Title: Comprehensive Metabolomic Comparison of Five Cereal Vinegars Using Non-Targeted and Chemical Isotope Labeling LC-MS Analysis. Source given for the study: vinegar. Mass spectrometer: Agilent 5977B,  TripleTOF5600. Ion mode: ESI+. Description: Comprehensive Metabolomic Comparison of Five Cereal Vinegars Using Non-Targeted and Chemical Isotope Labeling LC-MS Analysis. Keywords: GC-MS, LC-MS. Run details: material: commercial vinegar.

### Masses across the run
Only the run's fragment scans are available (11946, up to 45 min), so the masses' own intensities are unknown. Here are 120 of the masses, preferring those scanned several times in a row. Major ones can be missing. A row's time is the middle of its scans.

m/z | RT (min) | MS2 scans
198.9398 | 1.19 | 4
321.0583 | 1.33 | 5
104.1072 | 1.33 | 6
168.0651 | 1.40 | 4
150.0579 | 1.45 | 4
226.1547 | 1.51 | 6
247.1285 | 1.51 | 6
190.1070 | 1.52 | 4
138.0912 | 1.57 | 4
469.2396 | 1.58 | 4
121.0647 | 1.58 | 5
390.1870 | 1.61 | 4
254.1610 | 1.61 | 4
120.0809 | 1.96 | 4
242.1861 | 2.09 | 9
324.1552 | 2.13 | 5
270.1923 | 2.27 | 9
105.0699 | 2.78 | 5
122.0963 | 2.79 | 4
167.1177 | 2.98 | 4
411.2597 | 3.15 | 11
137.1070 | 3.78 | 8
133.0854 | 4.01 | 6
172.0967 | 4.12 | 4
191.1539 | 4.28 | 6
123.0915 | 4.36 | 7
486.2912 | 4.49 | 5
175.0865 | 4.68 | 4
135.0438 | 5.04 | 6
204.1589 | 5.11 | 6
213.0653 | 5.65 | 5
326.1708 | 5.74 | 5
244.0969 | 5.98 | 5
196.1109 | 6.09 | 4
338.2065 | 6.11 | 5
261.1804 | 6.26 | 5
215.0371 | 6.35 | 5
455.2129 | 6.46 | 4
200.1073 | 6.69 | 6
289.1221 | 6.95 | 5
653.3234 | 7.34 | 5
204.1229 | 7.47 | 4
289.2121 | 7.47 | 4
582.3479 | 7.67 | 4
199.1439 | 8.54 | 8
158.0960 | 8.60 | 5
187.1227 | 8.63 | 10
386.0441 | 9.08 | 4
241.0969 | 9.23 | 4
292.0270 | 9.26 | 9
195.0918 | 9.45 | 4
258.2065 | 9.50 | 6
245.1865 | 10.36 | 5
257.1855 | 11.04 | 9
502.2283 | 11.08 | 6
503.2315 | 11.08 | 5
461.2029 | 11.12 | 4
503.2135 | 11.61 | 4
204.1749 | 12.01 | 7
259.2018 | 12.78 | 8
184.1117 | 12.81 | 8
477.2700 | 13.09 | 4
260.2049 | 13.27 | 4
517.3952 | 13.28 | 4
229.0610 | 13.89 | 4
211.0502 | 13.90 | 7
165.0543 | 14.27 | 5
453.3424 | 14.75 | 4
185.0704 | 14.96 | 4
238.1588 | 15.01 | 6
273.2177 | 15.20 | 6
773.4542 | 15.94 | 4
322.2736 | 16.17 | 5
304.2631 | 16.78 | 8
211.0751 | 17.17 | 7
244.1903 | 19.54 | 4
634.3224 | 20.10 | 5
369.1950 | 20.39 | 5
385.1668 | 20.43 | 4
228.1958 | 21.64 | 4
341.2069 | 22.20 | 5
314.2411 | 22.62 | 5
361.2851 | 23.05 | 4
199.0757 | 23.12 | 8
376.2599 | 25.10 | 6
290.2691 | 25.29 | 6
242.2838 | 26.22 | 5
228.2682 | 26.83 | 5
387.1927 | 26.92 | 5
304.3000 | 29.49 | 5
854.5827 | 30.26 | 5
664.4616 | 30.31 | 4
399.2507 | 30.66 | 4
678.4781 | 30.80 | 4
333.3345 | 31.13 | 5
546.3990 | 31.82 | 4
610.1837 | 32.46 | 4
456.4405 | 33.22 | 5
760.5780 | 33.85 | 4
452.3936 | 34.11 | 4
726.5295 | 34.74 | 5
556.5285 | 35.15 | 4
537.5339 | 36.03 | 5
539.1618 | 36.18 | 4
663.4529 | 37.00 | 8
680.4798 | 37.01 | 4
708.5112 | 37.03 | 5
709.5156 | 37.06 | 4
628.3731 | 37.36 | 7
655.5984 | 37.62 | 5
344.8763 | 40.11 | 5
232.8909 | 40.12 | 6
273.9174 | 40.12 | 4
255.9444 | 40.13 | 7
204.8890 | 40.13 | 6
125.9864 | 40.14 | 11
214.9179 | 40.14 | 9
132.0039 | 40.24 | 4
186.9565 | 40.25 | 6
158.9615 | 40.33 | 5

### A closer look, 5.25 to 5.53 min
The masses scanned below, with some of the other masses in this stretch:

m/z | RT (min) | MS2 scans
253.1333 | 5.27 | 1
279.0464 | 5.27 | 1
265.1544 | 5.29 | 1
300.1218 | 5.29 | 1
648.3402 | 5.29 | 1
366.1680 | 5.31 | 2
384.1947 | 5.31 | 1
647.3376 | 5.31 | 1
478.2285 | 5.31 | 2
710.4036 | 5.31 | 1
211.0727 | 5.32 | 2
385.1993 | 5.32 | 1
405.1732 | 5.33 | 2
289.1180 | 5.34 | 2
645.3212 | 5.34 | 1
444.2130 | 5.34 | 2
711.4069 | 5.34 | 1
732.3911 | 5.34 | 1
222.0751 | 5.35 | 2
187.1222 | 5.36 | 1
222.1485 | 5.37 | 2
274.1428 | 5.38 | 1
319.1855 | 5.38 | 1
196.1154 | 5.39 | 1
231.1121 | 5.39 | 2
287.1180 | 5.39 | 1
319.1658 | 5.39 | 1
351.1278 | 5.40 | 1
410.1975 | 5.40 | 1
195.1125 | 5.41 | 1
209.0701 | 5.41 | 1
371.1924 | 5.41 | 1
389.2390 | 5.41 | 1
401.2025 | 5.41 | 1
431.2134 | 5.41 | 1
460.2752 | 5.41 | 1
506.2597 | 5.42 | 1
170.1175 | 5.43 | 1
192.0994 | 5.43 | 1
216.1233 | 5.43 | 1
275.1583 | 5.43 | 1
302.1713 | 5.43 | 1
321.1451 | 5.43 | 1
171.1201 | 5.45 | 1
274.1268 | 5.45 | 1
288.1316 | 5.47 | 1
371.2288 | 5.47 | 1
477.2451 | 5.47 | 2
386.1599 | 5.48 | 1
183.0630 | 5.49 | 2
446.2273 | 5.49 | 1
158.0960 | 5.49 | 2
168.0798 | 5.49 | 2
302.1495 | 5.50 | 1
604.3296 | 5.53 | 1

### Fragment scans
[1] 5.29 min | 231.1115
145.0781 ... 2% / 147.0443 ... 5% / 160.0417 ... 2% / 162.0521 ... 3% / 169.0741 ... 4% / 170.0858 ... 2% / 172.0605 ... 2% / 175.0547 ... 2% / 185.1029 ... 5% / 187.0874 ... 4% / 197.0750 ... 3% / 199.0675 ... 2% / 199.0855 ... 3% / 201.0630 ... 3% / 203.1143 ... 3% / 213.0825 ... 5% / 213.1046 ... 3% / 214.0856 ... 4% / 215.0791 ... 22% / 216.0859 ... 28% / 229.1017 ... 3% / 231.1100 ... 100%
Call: Losses from the precursor: NH3 to 214.0856, CH4O to 199.0855. Formula: undetermined. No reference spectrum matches.

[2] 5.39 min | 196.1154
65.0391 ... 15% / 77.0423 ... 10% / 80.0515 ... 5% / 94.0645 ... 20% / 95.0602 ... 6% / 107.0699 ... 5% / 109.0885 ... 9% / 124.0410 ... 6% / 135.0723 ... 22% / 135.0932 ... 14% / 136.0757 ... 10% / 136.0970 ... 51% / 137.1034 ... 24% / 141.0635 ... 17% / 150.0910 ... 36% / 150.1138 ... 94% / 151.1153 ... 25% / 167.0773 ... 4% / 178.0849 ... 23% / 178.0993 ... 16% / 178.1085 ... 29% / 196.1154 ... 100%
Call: Tentative composition C10H15N2O2+. The selected precursor is its M+1 isotope peak.

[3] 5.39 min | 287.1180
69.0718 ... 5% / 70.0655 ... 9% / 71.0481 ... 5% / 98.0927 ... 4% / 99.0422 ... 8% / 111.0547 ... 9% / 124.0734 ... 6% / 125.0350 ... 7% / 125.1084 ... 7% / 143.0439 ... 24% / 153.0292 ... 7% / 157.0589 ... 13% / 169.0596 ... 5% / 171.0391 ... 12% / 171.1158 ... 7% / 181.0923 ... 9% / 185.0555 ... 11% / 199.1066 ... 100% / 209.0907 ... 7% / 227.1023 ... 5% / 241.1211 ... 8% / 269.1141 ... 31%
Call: Low-mass fragments fit 153.0292 C6H5N2O3+, 125.1084 C7H13N2+, 70.0655 C4H8N+. Formula: undetermined. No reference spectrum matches.

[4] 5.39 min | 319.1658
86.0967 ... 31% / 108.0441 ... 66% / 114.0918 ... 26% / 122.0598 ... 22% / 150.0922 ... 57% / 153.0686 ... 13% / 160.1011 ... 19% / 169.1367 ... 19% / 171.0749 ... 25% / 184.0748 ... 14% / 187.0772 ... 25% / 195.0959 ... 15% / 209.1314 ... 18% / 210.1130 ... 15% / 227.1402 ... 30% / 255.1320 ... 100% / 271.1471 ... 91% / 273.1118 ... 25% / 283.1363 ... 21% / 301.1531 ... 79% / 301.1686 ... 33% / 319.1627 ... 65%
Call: Low-mass fragments fit 150.0922 C9H12NO+, 86.0967 C5H12N+. Formula: undetermined. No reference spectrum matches.

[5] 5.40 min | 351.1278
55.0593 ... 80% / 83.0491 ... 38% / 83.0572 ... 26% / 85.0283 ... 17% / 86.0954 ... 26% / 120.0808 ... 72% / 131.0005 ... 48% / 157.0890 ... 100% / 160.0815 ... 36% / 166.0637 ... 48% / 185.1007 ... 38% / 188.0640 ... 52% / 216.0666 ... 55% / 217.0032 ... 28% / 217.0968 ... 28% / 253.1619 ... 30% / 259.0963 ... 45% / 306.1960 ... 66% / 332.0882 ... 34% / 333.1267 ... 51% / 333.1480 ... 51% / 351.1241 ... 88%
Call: Low-mass fragments fit 120.0808 C8H10N+, 85.0283 C4H5O2+. Commonly read as 120.0808 (phenylalanine immonium), though other structures fit. Formula: undetermined. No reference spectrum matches.

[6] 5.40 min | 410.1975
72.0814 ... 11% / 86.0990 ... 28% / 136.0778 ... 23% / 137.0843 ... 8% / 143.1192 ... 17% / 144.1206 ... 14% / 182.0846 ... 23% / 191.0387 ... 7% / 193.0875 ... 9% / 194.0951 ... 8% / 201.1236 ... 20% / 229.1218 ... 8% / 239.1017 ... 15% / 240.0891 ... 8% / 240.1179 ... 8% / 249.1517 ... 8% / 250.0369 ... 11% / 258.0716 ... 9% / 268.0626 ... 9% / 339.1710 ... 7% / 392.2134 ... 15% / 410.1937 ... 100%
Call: Low-mass fragments fit 143.1192 C7H15N2O+, 72.0814 C4H10N+. Formula: undetermined. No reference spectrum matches.

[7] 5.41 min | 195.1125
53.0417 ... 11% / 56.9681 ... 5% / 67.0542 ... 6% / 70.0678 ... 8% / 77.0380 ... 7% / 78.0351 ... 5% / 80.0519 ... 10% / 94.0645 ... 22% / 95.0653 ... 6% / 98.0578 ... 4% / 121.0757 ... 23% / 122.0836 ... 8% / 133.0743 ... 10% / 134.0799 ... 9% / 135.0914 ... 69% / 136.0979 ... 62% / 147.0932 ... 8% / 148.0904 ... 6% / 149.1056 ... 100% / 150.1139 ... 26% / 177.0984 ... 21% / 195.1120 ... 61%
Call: Tentative composition C10H15N2O2+. This spectrum alone may not be enough to confirm it.

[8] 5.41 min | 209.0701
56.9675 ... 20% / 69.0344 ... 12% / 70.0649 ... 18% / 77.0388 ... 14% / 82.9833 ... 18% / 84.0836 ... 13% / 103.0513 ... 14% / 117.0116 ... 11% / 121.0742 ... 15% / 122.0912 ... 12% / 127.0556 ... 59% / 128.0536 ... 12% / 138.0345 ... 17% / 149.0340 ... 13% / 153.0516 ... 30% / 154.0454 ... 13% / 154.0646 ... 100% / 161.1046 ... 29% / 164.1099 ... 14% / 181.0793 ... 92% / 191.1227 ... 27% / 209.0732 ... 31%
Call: Tentative composition C13H9N2O+. Some main peaks are unassigned, so the spectrum may be mixed.

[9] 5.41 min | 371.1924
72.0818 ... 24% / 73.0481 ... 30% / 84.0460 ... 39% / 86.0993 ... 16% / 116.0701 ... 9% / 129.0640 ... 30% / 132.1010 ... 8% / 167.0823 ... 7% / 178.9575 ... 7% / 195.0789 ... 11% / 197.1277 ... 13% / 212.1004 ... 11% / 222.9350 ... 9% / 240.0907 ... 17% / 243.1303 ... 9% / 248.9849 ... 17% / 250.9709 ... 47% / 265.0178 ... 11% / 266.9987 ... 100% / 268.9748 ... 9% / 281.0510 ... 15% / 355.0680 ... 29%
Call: Low-mass fragments fit 116.0701 C5H10NO2+, 72.0818 C4H10N+. Formula: undetermined. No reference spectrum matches.

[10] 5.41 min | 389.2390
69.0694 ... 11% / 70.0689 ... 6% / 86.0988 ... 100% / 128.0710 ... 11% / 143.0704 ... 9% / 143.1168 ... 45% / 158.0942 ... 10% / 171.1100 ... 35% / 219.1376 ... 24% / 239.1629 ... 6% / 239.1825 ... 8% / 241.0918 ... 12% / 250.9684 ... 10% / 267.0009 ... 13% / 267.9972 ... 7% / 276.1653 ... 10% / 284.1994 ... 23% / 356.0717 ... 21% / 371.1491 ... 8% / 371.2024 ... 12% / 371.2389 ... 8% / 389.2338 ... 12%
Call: Tentative composition C17H33N4O6+.

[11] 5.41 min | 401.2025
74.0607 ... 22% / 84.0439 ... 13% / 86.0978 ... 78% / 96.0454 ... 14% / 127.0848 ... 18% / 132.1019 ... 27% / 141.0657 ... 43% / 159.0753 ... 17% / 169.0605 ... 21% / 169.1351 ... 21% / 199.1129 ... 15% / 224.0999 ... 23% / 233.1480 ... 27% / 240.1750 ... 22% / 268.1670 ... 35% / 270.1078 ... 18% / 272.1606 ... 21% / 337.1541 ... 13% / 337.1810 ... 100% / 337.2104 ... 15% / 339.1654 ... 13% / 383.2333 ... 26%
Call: Tentative composition C17H29N4O7+.
Peaks: 339.1654 C15H23N4O5+ (loss of C2H6O2) | 272.1606 C12H22N3O4+ (loss of C5H7NO3) | 270.1078 C11H16N3O5+ (loss of C6H13NO2) | 268.1670 C13H22N3O3+ (loss of C4H7NO4) | 199.1129 C14H15O+ | 169.1351 C9H17N2O+ | 169.0605 C7H9N2O3+ | 141.0657 C6H9N2O2+ | 132.1019 C6H14NO2+ | 96.0454 C5H6NO+ | 86.0978 C5H12N+ | 84.0439 C4H6NO+ | 74.0607 C3H8NO+

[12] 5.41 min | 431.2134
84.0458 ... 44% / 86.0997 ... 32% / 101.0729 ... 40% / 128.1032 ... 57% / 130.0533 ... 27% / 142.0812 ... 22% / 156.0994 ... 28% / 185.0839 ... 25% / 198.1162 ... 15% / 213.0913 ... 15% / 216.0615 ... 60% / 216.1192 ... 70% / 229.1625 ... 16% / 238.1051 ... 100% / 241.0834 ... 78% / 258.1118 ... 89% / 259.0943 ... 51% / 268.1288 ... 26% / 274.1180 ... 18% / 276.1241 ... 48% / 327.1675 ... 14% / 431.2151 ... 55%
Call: Tentative composition C18H31N4O8+.
Peaks: 431.2151 C18H31N4O8+ precursor | 327.1675 C14H23N4O5+ (loss of C4H8O3) | 276.1241 C15H18NO4+ | 274.1180 C11H18N2O6+• | 268.1288 C12H18N3O4+ (loss of C6H13NO4) | 259.0943 C10H15N2O6+ (loss of C8H16N2O2) | 258.1118 C15H16NO3+ | 241.0834 C10H13N2O5+ (loss of C8H18N2O3) | 216.0615 C7H10N3O5+ | 213.0913 C14H13O2+ | 198.1162 C13H14N2+• | 130.0533 C8H6N2+•

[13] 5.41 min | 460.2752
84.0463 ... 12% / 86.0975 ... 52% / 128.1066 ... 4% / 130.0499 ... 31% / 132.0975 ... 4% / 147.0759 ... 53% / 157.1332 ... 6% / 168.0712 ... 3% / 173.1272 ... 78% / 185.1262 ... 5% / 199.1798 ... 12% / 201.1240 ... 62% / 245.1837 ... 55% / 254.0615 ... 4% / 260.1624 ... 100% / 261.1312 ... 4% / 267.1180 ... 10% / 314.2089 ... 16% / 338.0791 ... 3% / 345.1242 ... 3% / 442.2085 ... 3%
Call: C20H38N5O7+; most likely C20H37N5O7 as [M+H]+. No structure assigned.
Peaks: 314.2089 C15H28N3O4+ (loss of C5H10N2O3) | 201.1240 C9H17N2O3+ | 157.1332 C8H17N2O+ | 147.0759 C5H11N2O3+ | 130.0499 C5H8NO3+ | 86.0975 C5H12N+

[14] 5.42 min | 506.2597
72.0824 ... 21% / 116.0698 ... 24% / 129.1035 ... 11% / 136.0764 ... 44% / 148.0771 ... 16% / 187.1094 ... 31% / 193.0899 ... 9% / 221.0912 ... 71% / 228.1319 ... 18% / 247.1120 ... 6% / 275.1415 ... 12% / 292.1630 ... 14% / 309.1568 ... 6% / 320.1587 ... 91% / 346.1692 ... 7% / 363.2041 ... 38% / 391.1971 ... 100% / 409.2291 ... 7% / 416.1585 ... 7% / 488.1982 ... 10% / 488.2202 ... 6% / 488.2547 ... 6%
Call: Low-mass fragments fit 129.1035 C6H13N2O+, 116.0698 C5H10NO2+. Formula: undetermined. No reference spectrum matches.

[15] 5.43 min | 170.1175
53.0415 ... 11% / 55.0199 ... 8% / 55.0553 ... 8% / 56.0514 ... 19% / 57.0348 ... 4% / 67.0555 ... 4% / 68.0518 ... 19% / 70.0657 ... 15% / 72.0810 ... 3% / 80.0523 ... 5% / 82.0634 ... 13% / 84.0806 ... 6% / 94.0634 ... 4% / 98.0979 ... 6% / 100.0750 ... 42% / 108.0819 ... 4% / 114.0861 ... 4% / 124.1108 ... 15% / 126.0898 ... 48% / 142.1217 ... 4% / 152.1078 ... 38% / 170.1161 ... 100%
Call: Losses from the precursor: H2O to 152.1078. Low-mass fragments fit 152.1078 C9H14NO+, 108.0819 C7H10N+, 84.0806 C5H10N+, 72.0810 C4H10N+, 70.0657 C4H8N+, 67.0555 C5H7+, 55.0553 C4H7+. Commonly read as 70.0657 (proline immonium), though other structures fit. Formula: undetermined. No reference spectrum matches.

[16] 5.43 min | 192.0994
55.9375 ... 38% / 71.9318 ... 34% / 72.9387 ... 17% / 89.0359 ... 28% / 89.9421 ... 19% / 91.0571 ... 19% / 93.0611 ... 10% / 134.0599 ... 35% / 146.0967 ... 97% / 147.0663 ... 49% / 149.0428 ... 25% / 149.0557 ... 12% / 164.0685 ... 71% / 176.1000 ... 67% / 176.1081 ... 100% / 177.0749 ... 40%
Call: Composition C9H15NNaO2+; not identified further. This ion alone may not settle the call.

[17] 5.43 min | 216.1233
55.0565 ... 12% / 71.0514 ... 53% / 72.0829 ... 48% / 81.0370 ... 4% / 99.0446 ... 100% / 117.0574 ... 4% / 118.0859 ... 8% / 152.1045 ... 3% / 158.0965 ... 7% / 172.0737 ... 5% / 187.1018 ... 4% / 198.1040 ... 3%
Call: Low-mass fragments fit 118.0859 C5H12NO2+. Formula: undetermined. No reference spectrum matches.

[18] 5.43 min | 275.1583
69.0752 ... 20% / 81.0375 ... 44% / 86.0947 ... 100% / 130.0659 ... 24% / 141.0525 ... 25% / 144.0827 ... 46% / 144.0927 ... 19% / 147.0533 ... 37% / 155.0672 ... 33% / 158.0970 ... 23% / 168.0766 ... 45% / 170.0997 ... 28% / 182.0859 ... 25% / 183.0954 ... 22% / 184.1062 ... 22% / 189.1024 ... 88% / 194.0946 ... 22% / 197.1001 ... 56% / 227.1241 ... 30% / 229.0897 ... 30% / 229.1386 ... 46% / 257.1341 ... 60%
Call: Low-mass fragments fit 158.0970 C11H12N+, 130.0659 C9H8N+. Commonly read as 130.0659 (indole methylene), though other structures fit. Formula: undetermined. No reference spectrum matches.

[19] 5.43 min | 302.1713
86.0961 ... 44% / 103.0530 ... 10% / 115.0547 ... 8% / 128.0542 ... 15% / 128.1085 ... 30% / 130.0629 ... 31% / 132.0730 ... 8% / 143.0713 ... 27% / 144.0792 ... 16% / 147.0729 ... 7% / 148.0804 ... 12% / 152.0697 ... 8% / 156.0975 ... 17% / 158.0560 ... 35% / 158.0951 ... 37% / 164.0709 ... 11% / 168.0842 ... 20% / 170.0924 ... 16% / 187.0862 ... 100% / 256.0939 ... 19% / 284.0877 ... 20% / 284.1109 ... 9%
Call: Low-mass fragments fit 143.0713 C7H11O3+, 86.0961 C5H12N+. Commonly read as 86.0961 (leucine or isoleucine immonium), though other structures fit. Ranked ion formulas (unconfirmed): C13H24N3O5+, score 0.09. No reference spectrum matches.

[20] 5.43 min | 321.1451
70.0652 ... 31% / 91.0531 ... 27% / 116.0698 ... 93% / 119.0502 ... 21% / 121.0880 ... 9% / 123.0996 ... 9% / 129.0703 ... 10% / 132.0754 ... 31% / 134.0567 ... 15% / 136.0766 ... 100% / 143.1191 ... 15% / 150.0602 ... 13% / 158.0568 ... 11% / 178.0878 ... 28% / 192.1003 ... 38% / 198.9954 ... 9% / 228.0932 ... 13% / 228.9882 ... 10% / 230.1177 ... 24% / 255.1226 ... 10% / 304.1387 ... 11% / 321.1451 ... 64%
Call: C16H21N2O5+; most likely C16H20N2O5 as [M+H]+. No structure assigned. Likely class: Carboxylic acids and derivatives.
Ranked candidates for C16H20N2O5 [M+H]+: 0.21 CC(=O)NC(Cc1ccc(O)cc1)C(=O)N1CCCC1C(=O)O (in silico) | 0.79 not listed
Peaks: 321.1451 C16H21N2O5+ precursor | 255.1226 C13H19O5+ (loss of C3H2N2) | 230.1177 C14H16NO2+ (loss of C2H5NO3) | 178.0878 C10H12NO2+ (loss of C6H9NO3) | 143.1191 C7H15N2O+ (loss of C9H6O4) | 136.0766 C8H10NO+ (loss of C8H11NO4) | 129.0703 C10H9+ (loss of C6H12N2O5) | 119.0502 C8H7O+ | 116.0698 C5H10NO2+ | 70.0652 C4H8N+

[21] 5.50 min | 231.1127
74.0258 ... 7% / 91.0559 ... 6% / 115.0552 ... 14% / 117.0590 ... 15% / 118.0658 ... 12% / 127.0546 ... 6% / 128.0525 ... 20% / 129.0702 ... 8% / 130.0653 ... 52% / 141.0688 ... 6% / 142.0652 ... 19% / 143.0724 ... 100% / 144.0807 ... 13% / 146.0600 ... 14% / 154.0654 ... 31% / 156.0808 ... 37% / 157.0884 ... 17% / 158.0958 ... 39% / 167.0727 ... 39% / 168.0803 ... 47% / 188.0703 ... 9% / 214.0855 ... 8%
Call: Putatively Tetrahydroharman-3-carboxylic acid (C13H14N2O2, [M+H]+): CC1NC(C(=O)O)Cc2c1[nH]c1ccccc21. Belongs to Alkaloids and derivatives > Harmala alkaloids.
Peaks: 168.0803 C12H10N+ (loss of CH5NO2) | 167.0727 C12H9N+• | 158.0958 C11H12N+ (loss of C2H3NO2) | 157.0884 C11H11N+• | 156.0808 C11H10N+ (loss of C2H5NO2) | 154.0654 C11H8N+ (loss of C2H7NO2) | 146.0600 C9H8NO+ (loss of C4H7NO) | 144.0807 C10H10N+ (loss of C3H5NO2) | 143.0724 C10H9N+• | 142.0652 C10H8N+ (loss of C3H7NO2) | 130.0653 C9H8N+ indolylmethyl (quinolinium) | 129.0702 C10H9+ (loss of C3H6N2O2) | 127.0546 C10H7+ (loss of C3H8N2O2) | 118.0658 C8H8N+ (loss of C5H7NO2) | 115.0552 C9H7+ (loss of C4H8N2O2)

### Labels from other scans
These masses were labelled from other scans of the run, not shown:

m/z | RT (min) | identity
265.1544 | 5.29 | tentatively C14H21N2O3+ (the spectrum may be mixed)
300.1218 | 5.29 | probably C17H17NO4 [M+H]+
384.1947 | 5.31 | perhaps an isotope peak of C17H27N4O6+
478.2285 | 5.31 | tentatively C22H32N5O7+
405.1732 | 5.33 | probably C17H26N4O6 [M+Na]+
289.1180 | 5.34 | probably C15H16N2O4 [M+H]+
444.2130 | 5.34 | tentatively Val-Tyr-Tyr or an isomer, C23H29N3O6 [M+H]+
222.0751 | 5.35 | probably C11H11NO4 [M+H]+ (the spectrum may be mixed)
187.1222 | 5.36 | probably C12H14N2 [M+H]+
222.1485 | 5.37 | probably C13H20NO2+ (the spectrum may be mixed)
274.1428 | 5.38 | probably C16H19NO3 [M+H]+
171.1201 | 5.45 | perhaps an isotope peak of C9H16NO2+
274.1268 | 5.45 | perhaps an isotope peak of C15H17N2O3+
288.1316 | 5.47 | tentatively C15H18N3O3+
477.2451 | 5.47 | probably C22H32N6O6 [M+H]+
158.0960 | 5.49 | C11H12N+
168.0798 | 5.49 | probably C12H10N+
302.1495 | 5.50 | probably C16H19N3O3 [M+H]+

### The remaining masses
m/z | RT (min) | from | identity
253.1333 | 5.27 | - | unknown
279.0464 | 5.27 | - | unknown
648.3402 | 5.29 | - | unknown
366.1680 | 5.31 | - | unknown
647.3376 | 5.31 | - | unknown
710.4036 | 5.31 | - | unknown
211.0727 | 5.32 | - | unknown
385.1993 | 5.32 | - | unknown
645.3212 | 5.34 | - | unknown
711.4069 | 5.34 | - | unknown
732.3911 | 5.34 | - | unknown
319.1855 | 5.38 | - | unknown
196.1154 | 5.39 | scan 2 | perhaps an isotope peak of C10H15N2O2+
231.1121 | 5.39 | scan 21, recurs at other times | putatively Tetrahydroharman-3-carboxylic acid, C13H14N2O2 [M+H]+ (perhaps background, or a peak's tail)
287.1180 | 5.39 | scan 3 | unknown
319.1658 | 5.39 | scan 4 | unknown
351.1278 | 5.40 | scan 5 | unknown
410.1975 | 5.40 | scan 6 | unknown
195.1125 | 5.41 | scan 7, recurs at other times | tentatively C10H15N2O2+ (perhaps background, or a peak's tail)
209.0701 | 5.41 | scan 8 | tentatively C13H9N2O+ (the spectrum may be mixed)
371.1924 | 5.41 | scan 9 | unknown
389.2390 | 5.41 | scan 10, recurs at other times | tentatively C17H33N4O6+ (perhaps background, or a peak's tail)
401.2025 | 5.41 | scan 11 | tentatively C17H29N4O7+
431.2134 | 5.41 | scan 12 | tentatively C18H31N4O8+
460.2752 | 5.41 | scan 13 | probably C20H37N5O7 [M+H]+
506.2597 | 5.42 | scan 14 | unknown
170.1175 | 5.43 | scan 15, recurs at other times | unknown (perhaps background, or a peak's tail)
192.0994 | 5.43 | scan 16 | probably C9H15NNaO2+
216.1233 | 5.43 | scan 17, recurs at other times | unknown (perhaps background, or a peak's tail)
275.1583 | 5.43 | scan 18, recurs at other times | unknown (perhaps background, or a peak's tail)
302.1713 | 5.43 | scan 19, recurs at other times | unknown (perhaps background, or a peak's tail)
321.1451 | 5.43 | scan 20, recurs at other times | probably C16H20N2O5 [M+H]+ (perhaps background, or a peak's tail)
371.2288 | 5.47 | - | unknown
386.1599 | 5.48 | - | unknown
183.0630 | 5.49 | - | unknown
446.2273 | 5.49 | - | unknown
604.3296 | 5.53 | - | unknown